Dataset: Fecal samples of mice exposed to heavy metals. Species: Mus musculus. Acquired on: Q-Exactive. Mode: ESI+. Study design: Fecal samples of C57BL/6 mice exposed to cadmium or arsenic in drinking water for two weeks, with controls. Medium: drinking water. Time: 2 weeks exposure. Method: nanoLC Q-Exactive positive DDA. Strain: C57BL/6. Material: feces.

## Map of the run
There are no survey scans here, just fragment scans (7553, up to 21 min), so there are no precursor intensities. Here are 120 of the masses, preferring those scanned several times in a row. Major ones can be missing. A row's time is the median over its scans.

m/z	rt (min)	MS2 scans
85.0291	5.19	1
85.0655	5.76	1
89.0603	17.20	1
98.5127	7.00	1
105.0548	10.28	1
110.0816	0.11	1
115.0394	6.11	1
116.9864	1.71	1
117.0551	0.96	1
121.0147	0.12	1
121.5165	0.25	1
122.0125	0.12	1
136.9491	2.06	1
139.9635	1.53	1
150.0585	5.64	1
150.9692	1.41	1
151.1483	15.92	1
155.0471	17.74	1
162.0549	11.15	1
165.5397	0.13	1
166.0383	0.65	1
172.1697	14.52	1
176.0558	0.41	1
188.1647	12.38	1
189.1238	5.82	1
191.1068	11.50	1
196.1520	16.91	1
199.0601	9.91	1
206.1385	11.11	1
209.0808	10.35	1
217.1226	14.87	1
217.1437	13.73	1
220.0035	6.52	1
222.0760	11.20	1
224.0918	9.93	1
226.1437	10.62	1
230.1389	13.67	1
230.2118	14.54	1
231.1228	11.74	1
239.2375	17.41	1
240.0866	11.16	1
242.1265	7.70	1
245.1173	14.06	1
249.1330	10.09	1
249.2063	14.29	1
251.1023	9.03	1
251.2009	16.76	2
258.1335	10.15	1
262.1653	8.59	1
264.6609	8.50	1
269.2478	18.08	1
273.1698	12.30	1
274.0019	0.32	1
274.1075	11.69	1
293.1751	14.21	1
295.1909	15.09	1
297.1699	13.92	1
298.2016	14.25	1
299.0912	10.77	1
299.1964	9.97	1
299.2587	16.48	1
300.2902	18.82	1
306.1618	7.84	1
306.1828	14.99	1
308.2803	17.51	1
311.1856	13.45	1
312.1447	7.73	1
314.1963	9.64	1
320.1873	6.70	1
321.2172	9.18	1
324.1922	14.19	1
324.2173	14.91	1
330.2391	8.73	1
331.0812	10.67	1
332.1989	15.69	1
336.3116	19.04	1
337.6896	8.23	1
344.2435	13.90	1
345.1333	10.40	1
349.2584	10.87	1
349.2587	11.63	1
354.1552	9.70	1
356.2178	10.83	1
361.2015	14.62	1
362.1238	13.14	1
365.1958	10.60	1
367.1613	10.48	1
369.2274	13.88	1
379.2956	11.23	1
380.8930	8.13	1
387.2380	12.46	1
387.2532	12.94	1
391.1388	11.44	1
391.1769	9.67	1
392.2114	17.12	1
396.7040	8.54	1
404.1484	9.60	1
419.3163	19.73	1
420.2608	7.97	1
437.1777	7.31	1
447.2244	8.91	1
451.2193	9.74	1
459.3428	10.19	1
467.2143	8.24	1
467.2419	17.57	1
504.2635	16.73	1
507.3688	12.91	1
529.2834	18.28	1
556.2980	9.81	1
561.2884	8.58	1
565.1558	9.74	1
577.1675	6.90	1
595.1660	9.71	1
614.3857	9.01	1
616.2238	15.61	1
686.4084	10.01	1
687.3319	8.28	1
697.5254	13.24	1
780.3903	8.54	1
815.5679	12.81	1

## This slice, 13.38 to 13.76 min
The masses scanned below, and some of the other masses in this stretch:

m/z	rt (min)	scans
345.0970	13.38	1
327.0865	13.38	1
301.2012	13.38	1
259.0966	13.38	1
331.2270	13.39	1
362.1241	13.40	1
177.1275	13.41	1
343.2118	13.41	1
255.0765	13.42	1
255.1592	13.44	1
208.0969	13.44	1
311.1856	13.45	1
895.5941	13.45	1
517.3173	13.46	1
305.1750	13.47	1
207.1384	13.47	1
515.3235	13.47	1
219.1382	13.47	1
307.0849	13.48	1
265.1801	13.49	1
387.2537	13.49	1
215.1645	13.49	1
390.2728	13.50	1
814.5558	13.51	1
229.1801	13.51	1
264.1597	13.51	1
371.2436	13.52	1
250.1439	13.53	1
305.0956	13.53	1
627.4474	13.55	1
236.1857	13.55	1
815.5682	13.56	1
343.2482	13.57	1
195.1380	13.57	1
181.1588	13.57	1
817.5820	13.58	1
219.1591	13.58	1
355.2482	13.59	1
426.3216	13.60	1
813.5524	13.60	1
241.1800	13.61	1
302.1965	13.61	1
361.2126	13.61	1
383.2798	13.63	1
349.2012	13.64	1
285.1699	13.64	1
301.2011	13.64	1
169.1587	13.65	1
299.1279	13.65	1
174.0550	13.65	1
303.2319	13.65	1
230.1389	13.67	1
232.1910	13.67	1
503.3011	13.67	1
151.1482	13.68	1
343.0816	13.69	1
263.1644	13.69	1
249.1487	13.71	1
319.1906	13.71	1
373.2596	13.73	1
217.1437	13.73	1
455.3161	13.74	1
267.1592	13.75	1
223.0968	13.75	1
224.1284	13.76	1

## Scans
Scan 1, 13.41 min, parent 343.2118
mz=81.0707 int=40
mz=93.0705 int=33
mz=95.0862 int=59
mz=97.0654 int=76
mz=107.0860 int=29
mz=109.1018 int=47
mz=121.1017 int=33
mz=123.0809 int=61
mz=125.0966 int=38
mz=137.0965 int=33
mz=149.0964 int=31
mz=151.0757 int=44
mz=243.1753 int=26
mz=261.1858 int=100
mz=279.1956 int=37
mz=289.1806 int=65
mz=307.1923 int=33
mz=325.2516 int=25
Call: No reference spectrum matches. Formula: undetermined. Mass differences fit 2 H2O to 307.1923, 3 H2O to 289.1806, CH2O2 + H2O to 279.1956. By mass alone: 109.1018 C8H13+, 97.0654 C6H9O+, 95.0862 C7H11+, 93.0705 C7H9+, 81.0707 C6H9+.

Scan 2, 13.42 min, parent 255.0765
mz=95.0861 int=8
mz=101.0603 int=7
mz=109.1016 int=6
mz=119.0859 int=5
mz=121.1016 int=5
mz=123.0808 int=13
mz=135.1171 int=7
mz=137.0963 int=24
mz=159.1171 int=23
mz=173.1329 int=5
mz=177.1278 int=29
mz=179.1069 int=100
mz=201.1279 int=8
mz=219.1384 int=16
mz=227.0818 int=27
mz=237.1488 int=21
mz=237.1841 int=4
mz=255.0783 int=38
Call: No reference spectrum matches. Formula: undetermined. Mass differences fit CO to 227.0818. By mass alone: 159.1171 C12H15+, 135.1171 C10H15+, 109.1016 C8H13+, 101.0603 C5H9O2+.

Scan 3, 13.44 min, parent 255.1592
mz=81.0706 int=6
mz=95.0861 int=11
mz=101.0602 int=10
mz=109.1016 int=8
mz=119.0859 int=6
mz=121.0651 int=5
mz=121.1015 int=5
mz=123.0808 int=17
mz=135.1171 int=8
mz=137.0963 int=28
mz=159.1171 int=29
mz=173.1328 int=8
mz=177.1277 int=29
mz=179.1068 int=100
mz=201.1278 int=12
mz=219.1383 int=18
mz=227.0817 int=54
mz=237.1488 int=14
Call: Ion C14H23O4+, likely [M+H]+ of C14H22O4; structure open. Confidence 0.88.

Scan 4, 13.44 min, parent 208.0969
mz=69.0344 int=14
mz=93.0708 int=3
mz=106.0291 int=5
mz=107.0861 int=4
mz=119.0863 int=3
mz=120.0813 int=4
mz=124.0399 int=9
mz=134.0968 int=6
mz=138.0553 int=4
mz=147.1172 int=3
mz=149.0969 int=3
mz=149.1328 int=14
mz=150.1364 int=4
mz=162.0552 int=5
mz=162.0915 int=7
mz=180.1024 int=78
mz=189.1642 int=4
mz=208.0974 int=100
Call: Ion C11H14NO3+, likely [M+H]+ of C11H13NO3; structure open. Confidence 0.81.

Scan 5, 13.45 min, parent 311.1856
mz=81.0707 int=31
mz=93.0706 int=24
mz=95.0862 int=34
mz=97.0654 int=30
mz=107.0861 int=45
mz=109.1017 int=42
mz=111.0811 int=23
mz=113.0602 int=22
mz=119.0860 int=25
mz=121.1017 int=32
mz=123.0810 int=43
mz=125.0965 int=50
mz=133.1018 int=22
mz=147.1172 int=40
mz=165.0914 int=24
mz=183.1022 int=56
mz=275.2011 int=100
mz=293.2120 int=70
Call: Ion formula probably C17H27O5+. Confidence 0.78.

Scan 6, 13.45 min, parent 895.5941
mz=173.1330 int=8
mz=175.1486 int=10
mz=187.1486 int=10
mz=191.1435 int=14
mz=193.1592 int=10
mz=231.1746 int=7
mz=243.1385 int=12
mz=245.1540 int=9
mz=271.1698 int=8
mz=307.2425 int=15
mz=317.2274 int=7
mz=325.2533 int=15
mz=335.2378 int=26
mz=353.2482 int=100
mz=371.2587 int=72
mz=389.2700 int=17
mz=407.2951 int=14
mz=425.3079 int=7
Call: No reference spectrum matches. Formula: undetermined. By mass alone: 173.1330 C13H17+.

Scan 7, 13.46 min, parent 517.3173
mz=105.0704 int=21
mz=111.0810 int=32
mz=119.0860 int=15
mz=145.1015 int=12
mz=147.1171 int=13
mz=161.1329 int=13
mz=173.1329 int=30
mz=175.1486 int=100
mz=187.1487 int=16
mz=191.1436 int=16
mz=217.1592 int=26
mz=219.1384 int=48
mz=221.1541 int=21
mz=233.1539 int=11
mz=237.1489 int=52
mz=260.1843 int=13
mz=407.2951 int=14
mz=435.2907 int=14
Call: Ion C30H45O7+, likely [M+H]+ of C30H44O7; structure open. Confidence 0.93. Class: Prenol lipids.

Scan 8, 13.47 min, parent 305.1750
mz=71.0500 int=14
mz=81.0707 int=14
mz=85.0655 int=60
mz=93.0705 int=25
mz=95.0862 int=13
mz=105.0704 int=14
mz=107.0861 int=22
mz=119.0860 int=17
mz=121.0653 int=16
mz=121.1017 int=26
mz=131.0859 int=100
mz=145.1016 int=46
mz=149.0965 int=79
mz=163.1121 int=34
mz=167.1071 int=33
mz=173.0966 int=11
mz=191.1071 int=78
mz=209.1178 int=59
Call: Ion formula probably C18H25O4+. Confidence 0.70.

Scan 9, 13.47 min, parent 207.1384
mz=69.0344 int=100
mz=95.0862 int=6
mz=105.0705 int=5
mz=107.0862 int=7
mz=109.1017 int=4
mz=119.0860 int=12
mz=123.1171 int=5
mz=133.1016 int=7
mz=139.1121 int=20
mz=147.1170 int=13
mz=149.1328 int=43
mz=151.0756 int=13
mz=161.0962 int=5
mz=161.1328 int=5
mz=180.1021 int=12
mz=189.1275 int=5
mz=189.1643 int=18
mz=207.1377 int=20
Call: Ion C13H19O2+, likely [M+H]+ of C13H18O2; structure open. Confidence 0.87.
Structure candidates for C13H18O2 [M+H]+, most likely first: alpha-3-Oxo-damascone, CC=CC(=O)C1C(C)=CC(=O)CC1(C)C 0.26 | CC=CC(=O)C1C(C)(C)CC=C2OC21C 0.04 | CC=CC(=O)C12OC(C=C1C)CC2(C)C 0.03 | something else 0.67

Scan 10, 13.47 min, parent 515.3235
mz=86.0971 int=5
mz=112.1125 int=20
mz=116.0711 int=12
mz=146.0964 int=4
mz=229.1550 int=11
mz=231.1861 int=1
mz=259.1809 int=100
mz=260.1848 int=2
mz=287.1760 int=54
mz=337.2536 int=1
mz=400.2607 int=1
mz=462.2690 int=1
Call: Ion C28H43N4O5+, likely [M+H]+ of C28H42N4O5; structure open. Confidence 0.84.

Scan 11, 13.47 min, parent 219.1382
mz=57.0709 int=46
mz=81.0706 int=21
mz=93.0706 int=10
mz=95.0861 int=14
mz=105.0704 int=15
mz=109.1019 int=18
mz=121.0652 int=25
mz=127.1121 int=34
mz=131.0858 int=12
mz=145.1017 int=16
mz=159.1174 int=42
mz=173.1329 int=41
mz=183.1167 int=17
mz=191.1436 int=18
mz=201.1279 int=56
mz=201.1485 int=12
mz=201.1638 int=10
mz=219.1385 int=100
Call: The ion is C14H19O2+. Confidence 1.00.

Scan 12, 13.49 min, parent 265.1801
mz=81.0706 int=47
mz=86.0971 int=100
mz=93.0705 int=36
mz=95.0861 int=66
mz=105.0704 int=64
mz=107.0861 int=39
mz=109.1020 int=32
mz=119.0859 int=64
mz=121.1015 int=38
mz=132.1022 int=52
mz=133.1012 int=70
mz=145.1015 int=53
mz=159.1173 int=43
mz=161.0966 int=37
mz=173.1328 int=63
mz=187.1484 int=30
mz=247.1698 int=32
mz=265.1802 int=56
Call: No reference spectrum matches. Formula: undetermined. Mass differences fit H2O to 247.1698. By mass alone: 133.1012 C10H13+, 119.0859 C9H11+, 105.0704 C8H9+, 95.0861 C7H11+, 86.0971 C5H12N+. Possible markers: 86.0971 (leucine or isoleucine immonium).

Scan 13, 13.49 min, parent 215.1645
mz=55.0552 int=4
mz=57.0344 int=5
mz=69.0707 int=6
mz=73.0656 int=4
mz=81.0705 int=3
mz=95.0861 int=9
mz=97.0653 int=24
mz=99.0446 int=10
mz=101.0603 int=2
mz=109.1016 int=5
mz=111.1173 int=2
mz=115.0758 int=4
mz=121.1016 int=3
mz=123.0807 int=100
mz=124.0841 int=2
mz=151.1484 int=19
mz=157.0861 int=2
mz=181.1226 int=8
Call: Ion C12H23O3+, likely [M+H]+ of C12H22O3; structure open. Much of the strong signal is not assigned to this ion.

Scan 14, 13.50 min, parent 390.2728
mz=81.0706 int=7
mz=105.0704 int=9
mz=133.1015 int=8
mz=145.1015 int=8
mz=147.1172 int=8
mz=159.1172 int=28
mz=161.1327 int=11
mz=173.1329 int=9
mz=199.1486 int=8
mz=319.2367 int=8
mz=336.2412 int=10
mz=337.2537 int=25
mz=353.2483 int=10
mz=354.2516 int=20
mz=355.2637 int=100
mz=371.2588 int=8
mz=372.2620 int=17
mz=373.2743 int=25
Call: Ion formula probably C24H37O4+. The selected precursor is its M+1 isotope peak.

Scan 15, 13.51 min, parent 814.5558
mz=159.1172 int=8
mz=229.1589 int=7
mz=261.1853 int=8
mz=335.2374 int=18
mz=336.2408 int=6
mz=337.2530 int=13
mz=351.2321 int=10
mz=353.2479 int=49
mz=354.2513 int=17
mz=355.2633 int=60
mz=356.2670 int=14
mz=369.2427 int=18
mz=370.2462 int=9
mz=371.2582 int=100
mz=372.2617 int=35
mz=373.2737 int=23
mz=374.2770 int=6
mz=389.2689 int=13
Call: Ion formula probably C48H77O10+. The selected precursor is its M+1 isotope peak. Confidence 0.84.

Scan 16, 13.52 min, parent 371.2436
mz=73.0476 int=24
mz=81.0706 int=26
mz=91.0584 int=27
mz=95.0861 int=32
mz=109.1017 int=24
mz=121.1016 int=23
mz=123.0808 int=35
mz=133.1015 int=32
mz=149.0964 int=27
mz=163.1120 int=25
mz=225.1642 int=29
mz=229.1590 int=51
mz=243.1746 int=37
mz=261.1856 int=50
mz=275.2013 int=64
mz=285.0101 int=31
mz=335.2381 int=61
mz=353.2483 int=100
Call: The ion is C20H35O6+. This ion alone may not settle the call. Confidence 0.94.

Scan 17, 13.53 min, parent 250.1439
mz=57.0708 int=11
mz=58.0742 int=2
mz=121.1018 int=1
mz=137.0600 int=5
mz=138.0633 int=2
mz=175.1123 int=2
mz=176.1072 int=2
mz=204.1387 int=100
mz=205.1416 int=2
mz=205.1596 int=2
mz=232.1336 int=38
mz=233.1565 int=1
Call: The ion is C14H20NO3+. Confidence 1.00.

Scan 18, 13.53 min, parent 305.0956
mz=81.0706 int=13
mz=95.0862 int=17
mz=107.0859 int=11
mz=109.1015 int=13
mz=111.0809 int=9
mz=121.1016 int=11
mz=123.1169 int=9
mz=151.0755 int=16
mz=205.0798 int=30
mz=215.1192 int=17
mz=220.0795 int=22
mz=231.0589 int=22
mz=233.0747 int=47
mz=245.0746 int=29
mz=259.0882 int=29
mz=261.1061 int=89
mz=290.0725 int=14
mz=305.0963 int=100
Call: Ion C15H17N2O3S+, likely [M+H]+ of C15H16N2O3S; structure open. Confidence 0.84.

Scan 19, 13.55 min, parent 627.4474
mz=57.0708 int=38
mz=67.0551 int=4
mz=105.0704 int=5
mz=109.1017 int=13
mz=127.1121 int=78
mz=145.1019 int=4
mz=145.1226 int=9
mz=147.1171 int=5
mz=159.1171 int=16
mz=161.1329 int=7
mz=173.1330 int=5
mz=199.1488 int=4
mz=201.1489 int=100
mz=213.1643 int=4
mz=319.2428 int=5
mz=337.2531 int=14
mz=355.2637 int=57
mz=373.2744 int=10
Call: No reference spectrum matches. Formula: undetermined. By mass alone: 161.1329 C12H17+, 159.1171 C12H15+, 109.1017 C8H13+, 57.0708 C4H9+.

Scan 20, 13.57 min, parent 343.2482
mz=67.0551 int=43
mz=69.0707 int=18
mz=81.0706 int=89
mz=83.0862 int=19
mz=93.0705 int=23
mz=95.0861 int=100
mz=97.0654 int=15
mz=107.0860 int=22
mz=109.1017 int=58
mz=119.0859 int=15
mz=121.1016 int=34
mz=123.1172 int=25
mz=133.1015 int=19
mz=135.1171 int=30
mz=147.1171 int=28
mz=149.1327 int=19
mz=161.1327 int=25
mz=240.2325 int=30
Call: Ion C19H35O5+, likely [M+H]+ of C19H34O5; structure open. Confidence 0.85.

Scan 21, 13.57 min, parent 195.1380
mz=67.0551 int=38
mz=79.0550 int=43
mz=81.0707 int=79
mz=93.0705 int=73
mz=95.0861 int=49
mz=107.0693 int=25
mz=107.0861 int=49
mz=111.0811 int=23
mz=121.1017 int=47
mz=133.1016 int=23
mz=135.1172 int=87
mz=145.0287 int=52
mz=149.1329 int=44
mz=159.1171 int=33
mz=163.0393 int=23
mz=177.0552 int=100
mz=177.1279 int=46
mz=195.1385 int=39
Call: The ion is C12H19O2+. Confidence 1.00.

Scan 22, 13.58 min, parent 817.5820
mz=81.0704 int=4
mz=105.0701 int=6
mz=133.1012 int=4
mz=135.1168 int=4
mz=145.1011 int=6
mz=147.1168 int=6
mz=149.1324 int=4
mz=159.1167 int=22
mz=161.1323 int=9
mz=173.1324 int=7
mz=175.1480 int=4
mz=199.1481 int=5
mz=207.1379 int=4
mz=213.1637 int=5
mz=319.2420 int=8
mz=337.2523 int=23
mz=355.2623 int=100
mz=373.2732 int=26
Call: The ion is C48H81O10+.

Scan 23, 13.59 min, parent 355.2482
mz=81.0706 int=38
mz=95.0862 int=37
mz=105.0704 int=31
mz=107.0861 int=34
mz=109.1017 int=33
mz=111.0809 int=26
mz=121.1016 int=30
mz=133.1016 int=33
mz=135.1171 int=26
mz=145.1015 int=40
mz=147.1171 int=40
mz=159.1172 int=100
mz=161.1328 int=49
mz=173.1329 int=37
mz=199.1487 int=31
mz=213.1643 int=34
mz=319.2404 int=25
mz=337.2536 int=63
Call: Ion C20H35O5+, likely [M+H]+ of C20H34O5; structure open. Confidence 0.76.

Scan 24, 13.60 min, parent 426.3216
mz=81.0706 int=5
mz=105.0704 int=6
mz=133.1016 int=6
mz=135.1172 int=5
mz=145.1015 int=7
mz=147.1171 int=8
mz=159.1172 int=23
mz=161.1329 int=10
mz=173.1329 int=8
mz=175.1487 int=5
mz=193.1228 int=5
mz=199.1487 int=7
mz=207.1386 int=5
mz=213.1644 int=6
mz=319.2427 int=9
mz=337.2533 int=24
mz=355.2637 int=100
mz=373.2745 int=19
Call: [M+NH4]+ of C24H40O5, probably Muricholic acid, CC(CCC(=O)O)C1CCC2C3C(O)C(O)C4CC(O)CCC4(C)C3CCC12C. Confidence 0.73. Class: Steroids and steroid derivatives.
Structure candidates for C24H40O5 [M+NH4]+, most likely first: Muricholic acid, CC(CCC(=O)O)C1CCC2C3C(O)C(O)C4CC(O)CCC4(C)C3CCC12C 0.73 | CC(CCC(=O)O)C1CCC2C3C(O)CC4CC(O)CCC4(C)C3C(O)CC12C 0.05 | something else 0.22

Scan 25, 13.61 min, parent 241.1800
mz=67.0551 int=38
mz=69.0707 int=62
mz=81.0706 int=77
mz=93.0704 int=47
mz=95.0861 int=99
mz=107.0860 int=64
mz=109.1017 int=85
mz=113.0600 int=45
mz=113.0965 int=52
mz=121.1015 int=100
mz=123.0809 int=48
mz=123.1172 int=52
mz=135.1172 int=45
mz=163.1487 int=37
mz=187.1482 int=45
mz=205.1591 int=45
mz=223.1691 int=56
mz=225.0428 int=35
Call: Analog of FA 18:2;O; mass difference -56.0626, -C4H8. Likely C14H24O3, observed as [M+H]+. Treat the relationship as a lead only.

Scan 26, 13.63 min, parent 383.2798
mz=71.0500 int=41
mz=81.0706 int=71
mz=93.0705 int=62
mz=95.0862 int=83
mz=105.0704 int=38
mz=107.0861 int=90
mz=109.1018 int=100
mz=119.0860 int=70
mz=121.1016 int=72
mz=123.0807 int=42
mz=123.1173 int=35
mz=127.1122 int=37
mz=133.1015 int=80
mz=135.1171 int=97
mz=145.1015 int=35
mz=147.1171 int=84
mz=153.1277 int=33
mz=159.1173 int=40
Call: Ion C22H39O5+, likely [M+H]+ of C22H38O5; structure open. Confidence 0.94. Class: Prenol lipids.

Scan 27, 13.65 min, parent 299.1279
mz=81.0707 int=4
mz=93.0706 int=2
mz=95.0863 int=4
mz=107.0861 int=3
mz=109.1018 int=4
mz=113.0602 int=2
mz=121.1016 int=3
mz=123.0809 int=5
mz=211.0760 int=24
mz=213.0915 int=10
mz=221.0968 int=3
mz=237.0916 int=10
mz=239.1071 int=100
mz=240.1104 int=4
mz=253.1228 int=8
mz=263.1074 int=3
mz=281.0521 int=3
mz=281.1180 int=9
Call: Ion C18H19O4+, likely [M+H]+ of C18H18O4; structure open. Confidence 0.82.

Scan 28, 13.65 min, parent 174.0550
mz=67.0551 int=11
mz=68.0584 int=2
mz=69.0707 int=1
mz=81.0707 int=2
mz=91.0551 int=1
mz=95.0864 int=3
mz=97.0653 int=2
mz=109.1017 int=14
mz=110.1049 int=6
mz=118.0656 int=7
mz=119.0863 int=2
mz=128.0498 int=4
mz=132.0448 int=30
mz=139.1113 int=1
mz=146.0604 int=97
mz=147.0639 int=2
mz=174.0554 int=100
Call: The ion is C10H8NO2+. Confidence 1.00. Class: Indoles and derivatives.
Structure candidates, most likely first: (2-oxo-2,3-dihydro-1H-indol-3-yl)acetic acid, O=C(O)CC1C(O)=Nc2ccccc21 as [M+H-H2O]+ 0.32 | 1,8b-dihydrofuro[2,3-b]indol-2-one, O=C1CC2C(=Nc3ccccc32)O1 as [M+H]+ 0.04 | something else 0.64

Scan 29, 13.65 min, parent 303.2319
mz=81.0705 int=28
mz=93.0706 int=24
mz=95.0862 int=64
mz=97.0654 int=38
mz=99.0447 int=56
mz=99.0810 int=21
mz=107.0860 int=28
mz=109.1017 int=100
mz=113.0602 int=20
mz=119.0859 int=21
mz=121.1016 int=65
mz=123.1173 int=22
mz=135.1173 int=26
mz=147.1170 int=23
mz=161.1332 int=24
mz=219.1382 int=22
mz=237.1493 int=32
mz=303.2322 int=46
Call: The ion is C20H31O2+. Confidence 1.00.

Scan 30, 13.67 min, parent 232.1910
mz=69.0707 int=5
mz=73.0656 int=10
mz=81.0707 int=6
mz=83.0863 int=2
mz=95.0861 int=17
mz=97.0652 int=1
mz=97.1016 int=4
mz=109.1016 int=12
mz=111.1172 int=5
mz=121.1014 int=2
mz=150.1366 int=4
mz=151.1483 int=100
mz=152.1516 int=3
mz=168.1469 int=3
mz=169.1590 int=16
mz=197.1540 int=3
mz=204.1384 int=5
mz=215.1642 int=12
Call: The ion is C12H26NO3+. Confidence 1.00.

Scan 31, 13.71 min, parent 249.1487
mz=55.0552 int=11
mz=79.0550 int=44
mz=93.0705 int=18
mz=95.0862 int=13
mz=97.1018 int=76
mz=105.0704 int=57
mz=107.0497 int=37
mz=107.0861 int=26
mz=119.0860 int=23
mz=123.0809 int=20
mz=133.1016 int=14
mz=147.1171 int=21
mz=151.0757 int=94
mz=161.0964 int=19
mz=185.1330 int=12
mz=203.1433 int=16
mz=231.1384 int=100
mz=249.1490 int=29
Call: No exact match. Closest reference: Helenine, C=C1C(=O)OC2CC3(C)CCCC(C)C3=CC12 ([M+H]+ 233.1536), shifted by +15.9949 (+O). Formula C15H20O3, [M+H]+. Treat the relationship as a lead only.

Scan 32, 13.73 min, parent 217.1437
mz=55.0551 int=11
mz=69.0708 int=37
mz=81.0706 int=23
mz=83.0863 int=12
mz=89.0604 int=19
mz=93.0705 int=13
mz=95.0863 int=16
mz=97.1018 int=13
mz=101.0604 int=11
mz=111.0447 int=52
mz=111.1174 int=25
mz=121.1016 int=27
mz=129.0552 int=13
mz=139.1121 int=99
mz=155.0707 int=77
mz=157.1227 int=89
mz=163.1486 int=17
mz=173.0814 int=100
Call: Ion C11H21O4+, likely [M+H]+ of C11H20O4; structure open. Confidence 0.93.
Structure candidates for C11H20O4 [M+H]+, most likely first: Undecanedioic acid, O=C(O)CCCCCCCCCC(=O)O 0.08 | 10-Methoxy-10-oxodecanoic acid, COC(=O)CCCCCCCCC(=O)O 0.06 | something else 0.86

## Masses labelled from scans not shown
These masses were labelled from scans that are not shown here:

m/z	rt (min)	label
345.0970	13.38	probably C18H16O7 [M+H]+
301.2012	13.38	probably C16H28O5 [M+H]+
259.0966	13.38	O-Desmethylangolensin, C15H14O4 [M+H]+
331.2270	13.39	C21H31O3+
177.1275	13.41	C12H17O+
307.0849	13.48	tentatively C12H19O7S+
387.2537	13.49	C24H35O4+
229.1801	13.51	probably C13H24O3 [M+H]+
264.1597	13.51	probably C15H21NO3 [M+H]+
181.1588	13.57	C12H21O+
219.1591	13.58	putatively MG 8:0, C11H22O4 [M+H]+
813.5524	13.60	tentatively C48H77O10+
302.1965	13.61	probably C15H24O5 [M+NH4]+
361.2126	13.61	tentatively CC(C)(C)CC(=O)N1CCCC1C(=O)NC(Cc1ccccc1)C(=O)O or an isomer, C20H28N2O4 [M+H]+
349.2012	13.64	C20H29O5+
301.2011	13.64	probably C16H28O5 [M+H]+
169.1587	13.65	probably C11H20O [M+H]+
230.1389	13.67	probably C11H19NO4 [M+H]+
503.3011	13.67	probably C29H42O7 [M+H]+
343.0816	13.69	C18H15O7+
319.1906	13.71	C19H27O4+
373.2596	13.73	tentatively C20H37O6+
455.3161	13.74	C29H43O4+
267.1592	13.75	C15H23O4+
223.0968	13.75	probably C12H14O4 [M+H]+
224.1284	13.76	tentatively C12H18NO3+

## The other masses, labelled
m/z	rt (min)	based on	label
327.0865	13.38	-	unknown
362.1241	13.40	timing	probably [M+NH4]+ of the molecule that gives 345.0970 (C18H16O7)
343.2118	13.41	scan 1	unknown
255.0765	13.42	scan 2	unknown
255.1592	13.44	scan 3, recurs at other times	probably C14H22O4 [M+H]+ (perhaps background, or a peak's tail)
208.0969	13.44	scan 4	probably C11H13NO3 [M+H]+
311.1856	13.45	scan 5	tentatively C17H27O5+
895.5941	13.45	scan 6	unknown
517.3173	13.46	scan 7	probably C30H44O7 [M+H]+
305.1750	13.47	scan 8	tentatively C18H25O4+
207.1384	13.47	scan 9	probably C13H18O2 [M+H]+
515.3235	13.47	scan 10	probably C28H42N4O5 [M+H]+
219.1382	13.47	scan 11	C14H19O2+
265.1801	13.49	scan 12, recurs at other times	unknown (perhaps background, or a peak's tail)
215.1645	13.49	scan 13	probably C12H22O3 [M+H]+ (the spectrum may be mixed)
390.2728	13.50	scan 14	perhaps an isotope peak of C24H37O4+
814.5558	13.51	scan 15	perhaps an isotope peak of C48H77O10+
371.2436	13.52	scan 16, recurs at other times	probably C20H35O6+ (perhaps background, or a peak's tail)
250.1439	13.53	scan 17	C14H20NO3+
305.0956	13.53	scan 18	probably C15H16N2O3S [M+H]+
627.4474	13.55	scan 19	unknown
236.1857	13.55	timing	probably [M+NH4]+ of the molecule that gives 219.1591 (putatively MG 8:0)
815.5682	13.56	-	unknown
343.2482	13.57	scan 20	probably C19H34O5 [M+H]+
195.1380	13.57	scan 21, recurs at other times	C12H19O2+ (perhaps background, or a peak's tail)
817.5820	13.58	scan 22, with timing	probably [2M+H]+ of the molecule that gives 426.3216 (likely Muricholic acid)
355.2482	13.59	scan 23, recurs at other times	probably C20H34O5 [M+H]+ (perhaps background, or a peak's tail)
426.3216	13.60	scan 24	likely Muricholic acid, C24H40O5 [M+NH4]+
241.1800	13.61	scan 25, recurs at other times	probably C14H24O3 [M+H]+ (perhaps background, or a peak's tail)
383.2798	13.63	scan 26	probably C22H38O5 [M+H]+
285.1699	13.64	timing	probably [M+H]+ of the molecule that gives 302.1965 (C15H24O5)
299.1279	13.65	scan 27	probably C18H18O4 [M+H]+
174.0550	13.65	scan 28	C10H8NO2+
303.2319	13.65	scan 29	C20H31O2+
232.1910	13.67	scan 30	C12H26NO3+
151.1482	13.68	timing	probably [M+H-H2O]+ of the molecule that gives 169.1587 (C11H20O)
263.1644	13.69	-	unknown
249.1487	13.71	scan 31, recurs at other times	probably C15H20O3 [M+H]+ (perhaps background, or a peak's tail)
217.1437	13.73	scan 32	probably C11H20O4 [M+H]+

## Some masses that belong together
- At 13.38 min, 2 masses probably come from one molecule, C18H16O7: 345.0970 [M+H]+ and 362.1241 [M+NH4]+.
- At 13.58 min, 2 masses probably come from one molecule, putatively MG 8:0 (C11H22O4): 219.1591 [M+H]+ and 236.1857 [M+NH4]+.
- At 13.60 min, 2 masses probably come from one molecule, likely Muricholic acid (C24H40O5): 426.3216 [M+NH4]+ and 817.5820 [2M+H]+.
- At 13.61 min, 2 masses probably come from one molecule, C15H24O5: 302.1965 [M+NH4]+ and 285.1699 [M+H]+.
- At 13.65 min, 2 masses probably come from one molecule, C11H20O: 169.1587 [M+H]+ and 151.1482 [M+H-H2O]+.